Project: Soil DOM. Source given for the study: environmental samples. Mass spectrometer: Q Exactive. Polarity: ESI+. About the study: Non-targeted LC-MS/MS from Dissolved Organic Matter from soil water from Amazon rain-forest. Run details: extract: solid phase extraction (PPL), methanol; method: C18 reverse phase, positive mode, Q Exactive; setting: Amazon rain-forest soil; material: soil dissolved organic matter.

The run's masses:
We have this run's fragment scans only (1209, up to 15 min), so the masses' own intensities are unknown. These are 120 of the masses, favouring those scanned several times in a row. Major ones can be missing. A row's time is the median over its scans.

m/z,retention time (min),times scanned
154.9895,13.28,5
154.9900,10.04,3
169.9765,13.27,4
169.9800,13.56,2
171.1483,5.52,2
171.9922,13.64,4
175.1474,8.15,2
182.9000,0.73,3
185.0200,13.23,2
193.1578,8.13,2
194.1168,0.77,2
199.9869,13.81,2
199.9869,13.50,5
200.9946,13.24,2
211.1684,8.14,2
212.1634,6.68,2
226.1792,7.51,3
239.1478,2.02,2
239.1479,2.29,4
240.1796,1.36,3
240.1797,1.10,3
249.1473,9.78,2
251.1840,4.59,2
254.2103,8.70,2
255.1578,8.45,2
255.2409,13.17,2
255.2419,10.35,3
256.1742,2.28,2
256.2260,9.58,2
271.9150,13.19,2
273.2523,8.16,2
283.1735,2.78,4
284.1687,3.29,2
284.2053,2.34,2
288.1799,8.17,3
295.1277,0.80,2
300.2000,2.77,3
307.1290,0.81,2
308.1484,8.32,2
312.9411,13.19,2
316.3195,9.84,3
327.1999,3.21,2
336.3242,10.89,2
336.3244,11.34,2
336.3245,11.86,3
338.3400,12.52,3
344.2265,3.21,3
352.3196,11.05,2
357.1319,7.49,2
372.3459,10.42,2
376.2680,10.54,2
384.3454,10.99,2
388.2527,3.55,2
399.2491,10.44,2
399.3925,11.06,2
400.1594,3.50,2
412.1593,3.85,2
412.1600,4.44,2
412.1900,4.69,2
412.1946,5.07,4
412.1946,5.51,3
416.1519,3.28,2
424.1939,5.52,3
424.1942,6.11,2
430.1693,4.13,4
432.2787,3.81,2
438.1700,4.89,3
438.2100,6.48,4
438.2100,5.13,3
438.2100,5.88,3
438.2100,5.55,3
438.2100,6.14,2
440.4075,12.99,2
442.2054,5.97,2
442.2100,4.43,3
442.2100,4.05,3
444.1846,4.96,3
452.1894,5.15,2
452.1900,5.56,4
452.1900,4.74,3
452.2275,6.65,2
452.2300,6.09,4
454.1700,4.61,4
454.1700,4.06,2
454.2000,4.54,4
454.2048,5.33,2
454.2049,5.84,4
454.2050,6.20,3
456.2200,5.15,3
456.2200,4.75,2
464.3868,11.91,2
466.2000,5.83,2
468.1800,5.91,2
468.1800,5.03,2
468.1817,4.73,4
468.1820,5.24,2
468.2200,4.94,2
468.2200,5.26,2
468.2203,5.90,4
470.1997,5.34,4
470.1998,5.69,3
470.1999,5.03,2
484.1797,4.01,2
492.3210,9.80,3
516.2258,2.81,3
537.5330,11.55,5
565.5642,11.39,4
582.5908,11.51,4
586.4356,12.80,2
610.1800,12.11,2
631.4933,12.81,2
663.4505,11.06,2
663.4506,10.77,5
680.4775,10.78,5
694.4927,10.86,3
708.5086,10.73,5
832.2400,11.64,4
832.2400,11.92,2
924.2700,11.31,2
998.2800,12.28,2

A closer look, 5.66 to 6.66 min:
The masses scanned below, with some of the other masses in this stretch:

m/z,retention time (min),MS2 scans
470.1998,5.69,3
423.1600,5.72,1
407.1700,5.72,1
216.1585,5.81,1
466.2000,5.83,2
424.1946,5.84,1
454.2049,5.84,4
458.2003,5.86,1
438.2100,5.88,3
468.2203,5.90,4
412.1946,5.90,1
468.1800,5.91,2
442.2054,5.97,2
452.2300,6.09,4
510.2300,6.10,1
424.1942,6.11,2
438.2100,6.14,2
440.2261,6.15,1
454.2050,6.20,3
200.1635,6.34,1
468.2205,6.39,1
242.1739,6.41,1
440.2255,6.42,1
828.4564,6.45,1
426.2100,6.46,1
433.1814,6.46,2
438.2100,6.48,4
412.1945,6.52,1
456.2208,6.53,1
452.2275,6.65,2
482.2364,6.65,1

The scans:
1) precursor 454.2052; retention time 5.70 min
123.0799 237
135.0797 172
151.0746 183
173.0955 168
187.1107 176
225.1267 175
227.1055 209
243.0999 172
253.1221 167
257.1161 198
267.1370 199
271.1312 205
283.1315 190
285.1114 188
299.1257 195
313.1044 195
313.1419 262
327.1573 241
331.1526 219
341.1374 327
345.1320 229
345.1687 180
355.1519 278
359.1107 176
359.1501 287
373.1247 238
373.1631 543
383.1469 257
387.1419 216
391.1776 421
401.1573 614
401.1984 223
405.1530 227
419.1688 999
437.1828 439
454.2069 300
C22H32NO9+; most likely C22H28O9 as [M+NH4]+. No structure assigned. Confidence 0.93.
Peak formulas, by exact mass:
- m/z 123.0799 C8H11O+
- m/z 135.0797 C9H11O+
- m/z 151.0746 C9H11O2+
- m/z 173.0955 C12H13O+
- m/z 187.1107 C13H15O+
- m/z 225.1267 C16H17O+
- m/z 227.1055 C15H15O2+
- m/z 243.0999 C15H15O3+
- m/z 257.1161 C16H17O3+
- m/z 271.1312 C17H19O3+
- m/z 313.1419 C19H21O4+
- m/z 327.1573 C20H23O4+
- m/z 331.1526 C19H23O5+
- m/z 341.1374 C20H21O5+
- m/z 345.1320 C19H21O6+
- m/z 345.1687 C20H25O5+
- m/z 355.1519 C21H23O5+
- m/z 359.1107 C19H19O7+
- m/z 373.1631 C21H25O6+
- m/z 383.1469 C22H23O6+
- m/z 387.1419 C21H23O7+
- m/z 401.1573 C22H25O7+
- m/z 405.1530 C21H25O8+
- m/z 419.1688 C22H27O8+
- m/z 454.2069 C22H32NO9+ precursor

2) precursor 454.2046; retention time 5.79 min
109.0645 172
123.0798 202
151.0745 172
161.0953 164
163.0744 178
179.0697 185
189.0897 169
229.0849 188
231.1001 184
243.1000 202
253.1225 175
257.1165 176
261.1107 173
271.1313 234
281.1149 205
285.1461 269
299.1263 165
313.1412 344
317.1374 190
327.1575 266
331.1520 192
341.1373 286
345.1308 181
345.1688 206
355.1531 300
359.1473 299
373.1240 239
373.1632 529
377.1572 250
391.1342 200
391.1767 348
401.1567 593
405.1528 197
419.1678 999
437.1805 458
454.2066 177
C22H32NO9+; most likely C22H28O9 as [M+NH4]+. No structure assigned. Confidence 0.92.
Peak formulas, by exact mass:
- m/z 109.0645 C7H9O+
- m/z 123.0798 C8H11O+
- m/z 151.0745 C9H11O2+
- m/z 161.0953 C11H13O+
- m/z 163.0744 C10H11O2+
- m/z 179.0697 C10H11O3+
- m/z 189.0897 C12H13O2+
- m/z 229.0849 C14H13O3+
- m/z 231.1001 C14H15O3+
- m/z 243.1000 C15H15O3+
- m/z 257.1165 C16H17O3+
- m/z 261.1107 C15H17O4+
- m/z 271.1313 C17H19O3+
- m/z 313.1412 C19H21O4+
- m/z 317.1374 C18H21O5+
- m/z 327.1575 C20H23O4+
- m/z 331.1520 C19H23O5+
- m/z 341.1373 C20H21O5+
- m/z 345.1308 C19H21O6+
- m/z 345.1688 C20H25O5+
- m/z 355.1531 C21H23O5+
- m/z 359.1473 C20H23O6+
- m/z 373.1632 C21H25O6+
- m/z 377.1572 C20H25O7+
- m/z 401.1567 C22H25O7+
- m/z 405.1528 C21H25O8+
- m/z 419.1678 C22H27O8+
- m/z 437.1805 C22H29O9+
- m/z 454.2066 C22H32NO9+ precursor

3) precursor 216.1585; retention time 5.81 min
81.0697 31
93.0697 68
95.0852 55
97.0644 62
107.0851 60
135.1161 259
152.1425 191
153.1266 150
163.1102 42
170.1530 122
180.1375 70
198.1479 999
C11H22NO3+; most likely C11H21NO3 as [M+H]+. No structure assigned. Confidence 1.00.
Candidates for C11H21NO3 [M+H]+, with the chance of each:
- 11-amino-11-oxoundecanoic acid, NC(=O)CCCCCCCCCC(=O)O (in silico) (19%)
- 11-amino-2-oxoundecanoic acid, NCCCCCCCCCC(=O)C(=O)O (3%)
- none of these (78%)
Peak formulas, by exact mass:
- m/z 93.0697 C7H9+
- m/z 95.0852 C7H11+
- m/z 97.0644 C6H9O+
- m/z 107.0851 C8H11+
- m/z 135.1161 C10H15+
- m/z 152.1425 C10H18N+
- m/z 153.1266 C10H17O+
- m/z 163.1102 C11H15O+
- m/z 170.1530 C10H20NO+
- m/z 180.1375 C11H18NO+
- m/z 198.1479 C11H20NO2+

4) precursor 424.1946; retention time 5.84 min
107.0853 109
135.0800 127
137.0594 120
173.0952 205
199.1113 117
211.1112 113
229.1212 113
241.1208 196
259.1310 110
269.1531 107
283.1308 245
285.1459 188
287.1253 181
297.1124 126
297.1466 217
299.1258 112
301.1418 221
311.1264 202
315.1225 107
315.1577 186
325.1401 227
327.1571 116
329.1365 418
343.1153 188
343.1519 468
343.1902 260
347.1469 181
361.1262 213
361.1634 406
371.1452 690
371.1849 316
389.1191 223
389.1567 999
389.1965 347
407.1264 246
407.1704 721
C21H30NO8+; most likely C21H26O8 as [M+NH4]+. No structure assigned. Confidence 0.94.
Peak formulas, by exact mass:
- m/z 107.0853 C8H11+
- m/z 135.0800 C9H11O+
- m/z 137.0594 C8H9O2+
- m/z 173.0952 C12H13O+
- m/z 199.1113 C14H15O+
- m/z 211.1112 C15H15O+
- m/z 229.1212 C15H17O2+
- m/z 241.1208 C16H17O2+
- m/z 259.1310 C16H19O3+
- m/z 269.1531 C18H21O2+
- m/z 283.1308 C18H19O3+
- m/z 297.1466 C19H21O3+
- m/z 299.1258 C18H19O4+
- m/z 301.1418 C18H21O4+
- m/z 311.1264 C19H19O4+
- m/z 315.1225 C18H19O5+
- m/z 315.1577 C19H23O4+
- m/z 327.1571 C20H23O4+
- m/z 329.1365 C19H21O5+
- m/z 343.1153 C19H19O6+
- m/z 343.1519 C20H23O5+
- m/z 347.1469 C19H23O6+
- m/z 361.1262 C19H21O7+
- m/z 361.1634 C20H25O6+
- m/z 389.1567 C21H25O7+

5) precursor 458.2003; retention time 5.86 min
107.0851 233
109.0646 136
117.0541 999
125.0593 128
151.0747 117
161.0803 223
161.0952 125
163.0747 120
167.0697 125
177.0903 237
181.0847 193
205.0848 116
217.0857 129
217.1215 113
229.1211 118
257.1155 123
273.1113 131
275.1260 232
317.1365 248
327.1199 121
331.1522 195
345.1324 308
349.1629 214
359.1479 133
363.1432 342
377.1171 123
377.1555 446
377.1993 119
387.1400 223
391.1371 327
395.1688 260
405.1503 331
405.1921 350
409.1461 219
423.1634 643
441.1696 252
C21H32NO10+; most likely C21H28O10 as [M+NH4]+. No structure assigned. Confidence 0.91.
Peak formulas, by exact mass:
- m/z 107.0851 C8H11+
- m/z 109.0646 C7H9O+
- m/z 117.0541 C5H9O3+
- m/z 125.0593 C7H9O2+
- m/z 151.0747 C9H11O2+
- m/z 161.0803 C7H13O4+
- m/z 161.0952 C11H13O+
- m/z 163.0747 C10H11O2+
- m/z 167.0697 C9H11O3+
- m/z 177.0903 C11H13O2+
- m/z 181.0847 C10H13O3+
- m/z 205.0848 C12H13O3+
- m/z 217.0857 C13H13O3+
- m/z 217.1215 C14H17O2+
- m/z 229.1211 C15H17O2+
- m/z 275.1260 C16H19O4+
- m/z 317.1365 C18H21O5+
- m/z 331.1522 C19H23O5+
- m/z 345.1324 C19H21O6+
- m/z 349.1629 C19H25O6+
- m/z 359.1479 C20H23O6+
- m/z 363.1432 C19H23O7+
- m/z 391.1371 C20H23O8+
- m/z 395.1688 C20H27O8+
- m/z 409.1461 C20H25O9+
- m/z 423.1634 C21H27O9+

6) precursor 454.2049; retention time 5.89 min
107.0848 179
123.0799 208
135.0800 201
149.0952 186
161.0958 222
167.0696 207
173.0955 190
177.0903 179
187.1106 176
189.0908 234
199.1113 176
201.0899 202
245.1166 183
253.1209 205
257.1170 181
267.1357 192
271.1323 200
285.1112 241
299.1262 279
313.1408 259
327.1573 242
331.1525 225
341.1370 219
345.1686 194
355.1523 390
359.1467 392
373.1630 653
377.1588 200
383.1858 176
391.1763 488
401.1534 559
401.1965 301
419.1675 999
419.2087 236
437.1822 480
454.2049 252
C22H32NO9+; most likely C22H28O9 as [M+NH4]+. No structure assigned. Confidence 0.93.
Peak formulas, by exact mass:
- m/z 107.0848 C8H11+
- m/z 123.0799 C8H11O+
- m/z 135.0800 C9H11O+
- m/z 149.0952 C10H13O+
- m/z 161.0958 C11H13O+
- m/z 167.0696 C9H11O3+
- m/z 173.0955 C12H13O+
- m/z 177.0903 C11H13O2+
- m/z 187.1106 C13H15O+
- m/z 189.0908 C12H13O2+
- m/z 199.1113 C14H15O+
- m/z 201.0899 C13H13O2+
- m/z 245.1166 C15H17O3+
- m/z 257.1170 C16H17O3+
- m/z 271.1323 C17H19O3+
- m/z 327.1573 C20H23O4+
- m/z 331.1525 C19H23O5+
- m/z 341.1370 C20H21O5+
- m/z 345.1686 C20H25O5+
- m/z 355.1523 C21H23O5+
- m/z 359.1467 C20H23O6+
- m/z 373.1630 C21H25O6+
- m/z 377.1588 C20H25O7+
- m/z 419.1675 C22H27O8+
- m/z 454.2049 C22H32NO9+ precursor

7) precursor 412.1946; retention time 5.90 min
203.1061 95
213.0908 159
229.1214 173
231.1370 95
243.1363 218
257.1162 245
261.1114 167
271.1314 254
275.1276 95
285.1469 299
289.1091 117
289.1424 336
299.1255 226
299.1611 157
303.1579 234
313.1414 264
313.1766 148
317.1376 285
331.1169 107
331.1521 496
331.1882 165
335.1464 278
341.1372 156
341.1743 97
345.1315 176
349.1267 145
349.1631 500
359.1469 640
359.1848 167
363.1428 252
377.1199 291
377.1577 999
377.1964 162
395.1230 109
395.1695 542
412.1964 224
C20H30NO8+; most likely C20H26O8 as [M+NH4]+. No structure assigned. Confidence 0.96.
Peak formulas, by exact mass:
- m/z 203.1061 C13H15O2+
- m/z 213.0908 C14H13O2+
- m/z 229.1214 C15H17O2+
- m/z 231.1370 C15H19O2+
- m/z 243.1363 C16H19O2+
- m/z 261.1114 C15H17O4+
- m/z 271.1314 C17H19O3+
- m/z 275.1276 C16H19O4+
- m/z 285.1469 C18H21O3+
- m/z 289.1424 C17H21O4+
- m/z 299.1255 C18H19O4+
- m/z 303.1579 C18H23O4+
- m/z 313.1414 C19H21O4+
- m/z 317.1376 C18H21O5+
- m/z 331.1169 C18H19O6+
- m/z 331.1521 C19H23O5+
- m/z 335.1464 C18H23O6+
- m/z 341.1372 C20H21O5+
- m/z 345.1315 C19H21O6+
- m/z 349.1267 C18H21O7+
- m/z 349.1631 C19H25O6+
- m/z 359.1469 C20H23O6+
- m/z 363.1428 C19H23O7+
- m/z 377.1577 C20H25O7+
- m/z 395.1695 C20H27O8+
- m/z 412.1964 C20H30NO8+ precursor

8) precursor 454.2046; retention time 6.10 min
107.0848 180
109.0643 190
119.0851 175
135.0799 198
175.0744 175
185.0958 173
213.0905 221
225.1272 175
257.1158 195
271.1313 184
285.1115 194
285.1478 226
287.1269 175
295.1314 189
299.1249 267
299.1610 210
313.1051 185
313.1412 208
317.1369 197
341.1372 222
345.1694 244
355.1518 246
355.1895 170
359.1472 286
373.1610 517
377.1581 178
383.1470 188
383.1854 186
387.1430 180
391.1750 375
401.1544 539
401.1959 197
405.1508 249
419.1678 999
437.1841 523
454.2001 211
C22H32NO9+; most likely C22H28O9 as [M+NH4]+. No structure assigned. Confidence 0.92.
Peak formulas, by exact mass:
- m/z 107.0848 C8H11+
- m/z 109.0643 C7H9O+
- m/z 119.0851 C9H11+
- m/z 135.0799 C9H11O+
- m/z 175.0744 C11H11O2+
- m/z 185.0958 C13H13O+
- m/z 213.0905 C14H13O2+
- m/z 225.1272 C16H17O+
- m/z 257.1158 C16H17O3+
- m/z 271.1313 C17H19O3+
- m/z 285.1478 C18H21O3+
- m/z 287.1269 C17H19O4+
- m/z 295.1314 C19H19O3+
- m/z 313.1412 C19H21O4+
- m/z 317.1369 C18H21O5+
- m/z 341.1372 C20H21O5+
- m/z 345.1694 C20H25O5+
- m/z 355.1518 C21H23O5+
- m/z 359.1472 C20H23O6+
- m/z 377.1581 C20H25O7+
- m/z 383.1470 C22H23O6+
- m/z 387.1430 C21H23O7+
- m/z 391.1750 C21H27O7+
- m/z 419.1678 C22H27O8+
- m/z 454.2001 C22H32NO9+ precursor

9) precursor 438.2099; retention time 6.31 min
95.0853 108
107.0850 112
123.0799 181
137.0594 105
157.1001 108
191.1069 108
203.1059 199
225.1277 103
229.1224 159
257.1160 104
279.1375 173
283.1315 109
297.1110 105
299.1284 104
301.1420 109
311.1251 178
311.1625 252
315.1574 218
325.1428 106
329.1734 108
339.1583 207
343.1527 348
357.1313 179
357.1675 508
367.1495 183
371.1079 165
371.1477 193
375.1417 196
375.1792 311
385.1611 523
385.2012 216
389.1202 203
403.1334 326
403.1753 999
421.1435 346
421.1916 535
C22H32NO8+; most likely C22H28O8 as [M+NH4]+. No structure assigned. Confidence 0.92.
Peak formulas, by exact mass:
- m/z 95.0853 C7H11+
- m/z 107.0850 C8H11+
- m/z 123.0799 C8H11O+
- m/z 137.0594 C8H9O2+
- m/z 157.1001 C12H13+
- m/z 191.1069 C12H15O2+
- m/z 203.1059 C13H15O2+
- m/z 229.1224 C15H17O2+
- m/z 257.1160 C16H17O3+
- m/z 279.1375 C19H19O2+
- m/z 301.1420 C18H21O4+
- m/z 311.1625 C20H23O3+
- m/z 315.1574 C19H23O4+
- m/z 325.1428 C20H21O4+
- m/z 329.1734 C20H25O4+
- m/z 339.1583 C21H23O4+
- m/z 343.1527 C20H23O5+
- m/z 357.1313 C20H21O6+
- m/z 357.1675 C21H25O5+
- m/z 371.1477 C21H23O6+
- m/z 375.1417 C20H23O7+
- m/z 375.1792 C21H27O6+
- m/z 403.1753 C22H27O7+

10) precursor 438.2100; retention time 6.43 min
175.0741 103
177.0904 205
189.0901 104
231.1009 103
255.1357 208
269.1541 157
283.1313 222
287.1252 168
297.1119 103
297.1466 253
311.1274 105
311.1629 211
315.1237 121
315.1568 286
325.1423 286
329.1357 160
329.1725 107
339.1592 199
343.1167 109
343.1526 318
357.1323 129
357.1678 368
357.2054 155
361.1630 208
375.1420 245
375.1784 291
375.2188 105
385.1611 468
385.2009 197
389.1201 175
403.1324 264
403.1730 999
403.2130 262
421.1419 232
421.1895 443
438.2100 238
C22H32NO8+; most likely C22H28O8 as [M+NH4]+. No structure assigned. Confidence 0.92.
Peak formulas, by exact mass:
- m/z 175.0741 C11H11O2+
- m/z 177.0904 C11H13O2+
- m/z 189.0901 C12H13O2+
- m/z 231.1009 C14H15O3+
- m/z 297.1466 C19H21O3+
- m/z 311.1274 C19H19O4+
- m/z 311.1629 C20H23O3+
- m/z 315.1568 C19H23O4+
- m/z 325.1423 C20H21O4+
- m/z 329.1357 C19H21O5+
- m/z 329.1725 C20H25O4+
- m/z 339.1592 C21H23O4+
- m/z 343.1167 C19H19O6+
- m/z 343.1526 C20H23O5+
- m/z 357.1323 C20H21O6+
- m/z 357.1678 C21H25O5+
- m/z 361.1630 C20H25O6+
- m/z 375.1420 C20H23O7+
- m/z 375.1784 C21H27O6+
- m/z 403.1730 C22H27O7+
- m/z 438.2100 C22H32NO8+ precursor

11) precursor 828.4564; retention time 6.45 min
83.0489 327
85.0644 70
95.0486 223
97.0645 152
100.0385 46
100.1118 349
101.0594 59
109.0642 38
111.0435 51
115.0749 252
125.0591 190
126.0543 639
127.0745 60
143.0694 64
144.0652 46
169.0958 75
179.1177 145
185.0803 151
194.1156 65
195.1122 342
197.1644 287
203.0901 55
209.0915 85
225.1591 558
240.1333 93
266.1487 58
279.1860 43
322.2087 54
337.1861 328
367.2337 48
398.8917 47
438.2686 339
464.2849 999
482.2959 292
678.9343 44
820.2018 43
Low-mass fragments fit 126.0543 C6H8NO2+, 125.0591 C7H9O2+, 115.0749 C6H11O2+, 111.0435 C6H7O2+, 101.0594 C5H9O2+, 100.1118 C6H14N+, 97.0645 C6H9O+, 95.0486 C6H7O+, 85.0644 C5H9O+, 83.0489 C5H7O+.

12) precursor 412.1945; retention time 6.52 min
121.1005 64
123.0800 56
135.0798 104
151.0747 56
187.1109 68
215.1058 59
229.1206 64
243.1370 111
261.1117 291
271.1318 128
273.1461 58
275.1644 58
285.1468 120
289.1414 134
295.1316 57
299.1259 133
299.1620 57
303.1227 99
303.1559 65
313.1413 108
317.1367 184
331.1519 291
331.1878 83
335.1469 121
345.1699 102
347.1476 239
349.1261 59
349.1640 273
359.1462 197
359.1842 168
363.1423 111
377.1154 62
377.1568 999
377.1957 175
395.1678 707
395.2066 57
C20H30NO8+; most likely C20H26O8 as [M+NH4]+. No structure assigned. Confidence 0.94.
Peak formulas, by exact mass:
- m/z 121.1005 C9H13+
- m/z 123.0800 C8H11O+
- m/z 135.0798 C9H11O+
- m/z 151.0747 C9H11O2+
- m/z 187.1109 C13H15O+
- m/z 215.1058 C14H15O2+
- m/z 229.1206 C15H17O2+
- m/z 243.1370 C16H19O2+
- m/z 261.1117 C15H17O4+
- m/z 271.1318 C17H19O3+
- m/z 285.1468 C18H21O3+
- m/z 289.1414 C17H21O4+
- m/z 295.1316 C19H19O3+
- m/z 299.1259 C18H19O4+
- m/z 299.1620 C19H23O3+
- m/z 303.1227 C17H19O5+
- m/z 313.1413 C19H21O4+
- m/z 317.1367 C18H21O5+
- m/z 331.1519 C19H23O5+
- m/z 335.1469 C18H23O6+
- m/z 347.1476 C19H23O6+
- m/z 349.1261 C18H21O7+
- m/z 349.1640 C19H25O6+
- m/z 359.1462 C20H23O6+
- m/z 363.1423 C19H23O7+
- m/z 377.1568 C20H25O7+
- m/z 395.1678 C20H27O8+

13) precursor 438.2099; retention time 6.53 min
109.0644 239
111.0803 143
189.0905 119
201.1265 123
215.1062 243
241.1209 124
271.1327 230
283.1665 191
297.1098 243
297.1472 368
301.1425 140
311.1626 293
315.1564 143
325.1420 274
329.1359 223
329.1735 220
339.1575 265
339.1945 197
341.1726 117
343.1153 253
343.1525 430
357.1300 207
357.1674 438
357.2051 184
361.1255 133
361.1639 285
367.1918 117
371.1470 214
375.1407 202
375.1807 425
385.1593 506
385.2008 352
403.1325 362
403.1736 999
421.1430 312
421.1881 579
C22H32NO8+; most likely C22H28O8 as [M+NH4]+. No structure assigned. Confidence 0.93.
Peak formulas, by exact mass:
- m/z 109.0644 C7H9O+
- m/z 111.0803 C7H11O+
- m/z 189.0905 C12H13O2+
- m/z 201.1265 C14H17O+
- m/z 215.1062 C14H15O2+
- m/z 241.1209 C16H17O2+
- m/z 271.1327 C17H19O3+
- m/z 297.1472 C19H21O3+
- m/z 301.1425 C18H21O4+
- m/z 311.1626 C20H23O3+
- m/z 325.1420 C20H21O4+
- m/z 329.1359 C19H21O5+
- m/z 329.1735 C20H25O4+
- m/z 339.1575 C21H23O4+
- m/z 341.1726 C21H25O4+
- m/z 343.1153 C19H19O6+
- m/z 343.1525 C20H23O5+
- m/z 357.1674 C21H25O5+
- m/z 361.1255 C19H21O7+
- m/z 361.1639 C20H25O6+
- m/z 371.1470 C21H23O6+
- m/z 403.1736 C22H27O7+

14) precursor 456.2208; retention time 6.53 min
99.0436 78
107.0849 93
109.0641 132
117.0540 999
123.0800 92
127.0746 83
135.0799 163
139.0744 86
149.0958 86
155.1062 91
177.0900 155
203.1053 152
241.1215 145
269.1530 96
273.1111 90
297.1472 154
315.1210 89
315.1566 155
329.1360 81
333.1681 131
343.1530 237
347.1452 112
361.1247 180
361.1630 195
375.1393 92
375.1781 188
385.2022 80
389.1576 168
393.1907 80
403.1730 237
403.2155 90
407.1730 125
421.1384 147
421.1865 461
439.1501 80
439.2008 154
Best ion formula, uncertain: C22H34NO9+. Confidence 0.87.
Peak formulas, by exact mass:
- m/z 99.0436 C5H7O2+
- m/z 107.0849 C8H11+
- m/z 109.0641 C7H9O+
- m/z 117.0540 C5H9O3+
- m/z 123.0800 C8H11O+
- m/z 127.0746 C7H11O2+
- m/z 135.0799 C9H11O+
- m/z 139.0744 C8H11O2+
- m/z 149.0958 C10H13O+
- m/z 155.1062 C9H15O2+
- m/z 177.0900 C11H13O2+
- m/z 203.1053 C13H15O2+
- m/z 241.1215 C16H17O2+
- m/z 297.1472 C19H21O3+
- m/z 315.1566 C19H23O4+
- m/z 329.1360 C19H21O5+
- m/z 333.1681 C19H25O5+
- m/z 343.1530 C20H23O5+
- m/z 361.1630 C20H25O6+
- m/z 375.1781 C21H27O6+
- m/z 389.1576 C21H25O7+
- m/z 393.1907 C21H29O7+
- m/z 403.1730 C22H27O7+

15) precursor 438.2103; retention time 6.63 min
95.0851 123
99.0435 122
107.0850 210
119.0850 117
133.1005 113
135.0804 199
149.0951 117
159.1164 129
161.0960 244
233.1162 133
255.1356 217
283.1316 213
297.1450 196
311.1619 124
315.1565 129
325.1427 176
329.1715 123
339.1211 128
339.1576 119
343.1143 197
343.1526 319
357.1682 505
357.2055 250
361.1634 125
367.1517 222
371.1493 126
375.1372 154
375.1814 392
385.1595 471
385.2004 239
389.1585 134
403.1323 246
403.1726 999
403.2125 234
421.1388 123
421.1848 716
C22H32NO8+; most likely C22H28O8 as [M+NH4]+. No structure assigned. Confidence 0.95.
Peak formulas, by exact mass:
- m/z 95.0851 C7H11+
- m/z 99.0435 C5H7O2+
- m/z 107.0850 C8H11+
- m/z 119.0850 C9H11+
- m/z 133.1005 C10H13+
- m/z 135.0804 C9H11O+
- m/z 149.0951 C10H13O+
- m/z 159.1164 C12H15+
- m/z 161.0960 C11H13O+
- m/z 233.1162 C14H17O3+
- m/z 311.1619 C20H23O3+
- m/z 325.1427 C20H21O4+
- m/z 339.1211 C20H19O5+
- m/z 339.1576 C21H23O4+
- m/z 343.1526 C20H23O5+
- m/z 357.1682 C21H25O5+
- m/z 361.1634 C20H25O6+
- m/z 367.1517 C22H23O5+
- m/z 389.1585 C21H25O7+
- m/z 403.1726 C22H27O7+
- m/z 421.1848 C22H29O8+

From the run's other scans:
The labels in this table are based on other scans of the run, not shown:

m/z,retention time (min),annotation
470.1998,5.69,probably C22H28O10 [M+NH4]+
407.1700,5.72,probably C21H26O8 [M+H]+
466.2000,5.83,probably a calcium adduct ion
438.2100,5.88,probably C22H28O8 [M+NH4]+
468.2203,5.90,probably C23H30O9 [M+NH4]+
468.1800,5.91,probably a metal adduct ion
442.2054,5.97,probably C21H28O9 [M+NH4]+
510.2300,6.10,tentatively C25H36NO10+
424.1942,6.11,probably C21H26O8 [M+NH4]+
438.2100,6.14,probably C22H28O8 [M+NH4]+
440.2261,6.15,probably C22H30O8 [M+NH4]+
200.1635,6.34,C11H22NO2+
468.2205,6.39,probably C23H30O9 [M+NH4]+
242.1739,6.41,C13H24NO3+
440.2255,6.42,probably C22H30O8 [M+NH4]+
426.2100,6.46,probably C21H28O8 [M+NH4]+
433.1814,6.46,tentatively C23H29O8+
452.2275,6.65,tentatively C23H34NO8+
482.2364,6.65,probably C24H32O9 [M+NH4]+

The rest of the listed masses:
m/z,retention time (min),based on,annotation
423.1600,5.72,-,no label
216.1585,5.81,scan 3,probably C11H21NO3 [M+H]+
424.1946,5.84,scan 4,probably C21H26O8 [M+NH4]+
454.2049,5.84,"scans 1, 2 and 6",probably C22H28O9 [M+NH4]+
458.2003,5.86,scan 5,probably C21H28O10 [M+NH4]+
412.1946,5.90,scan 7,probably C20H26O8 [M+NH4]+
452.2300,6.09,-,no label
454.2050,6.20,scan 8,probably C22H28O9 [M+NH4]+
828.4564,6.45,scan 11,no label
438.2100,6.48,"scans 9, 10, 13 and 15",probably C22H28O8 [M+NH4]+
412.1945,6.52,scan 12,probably C20H26O8 [M+NH4]+
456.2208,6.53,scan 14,tentatively C22H34NO9+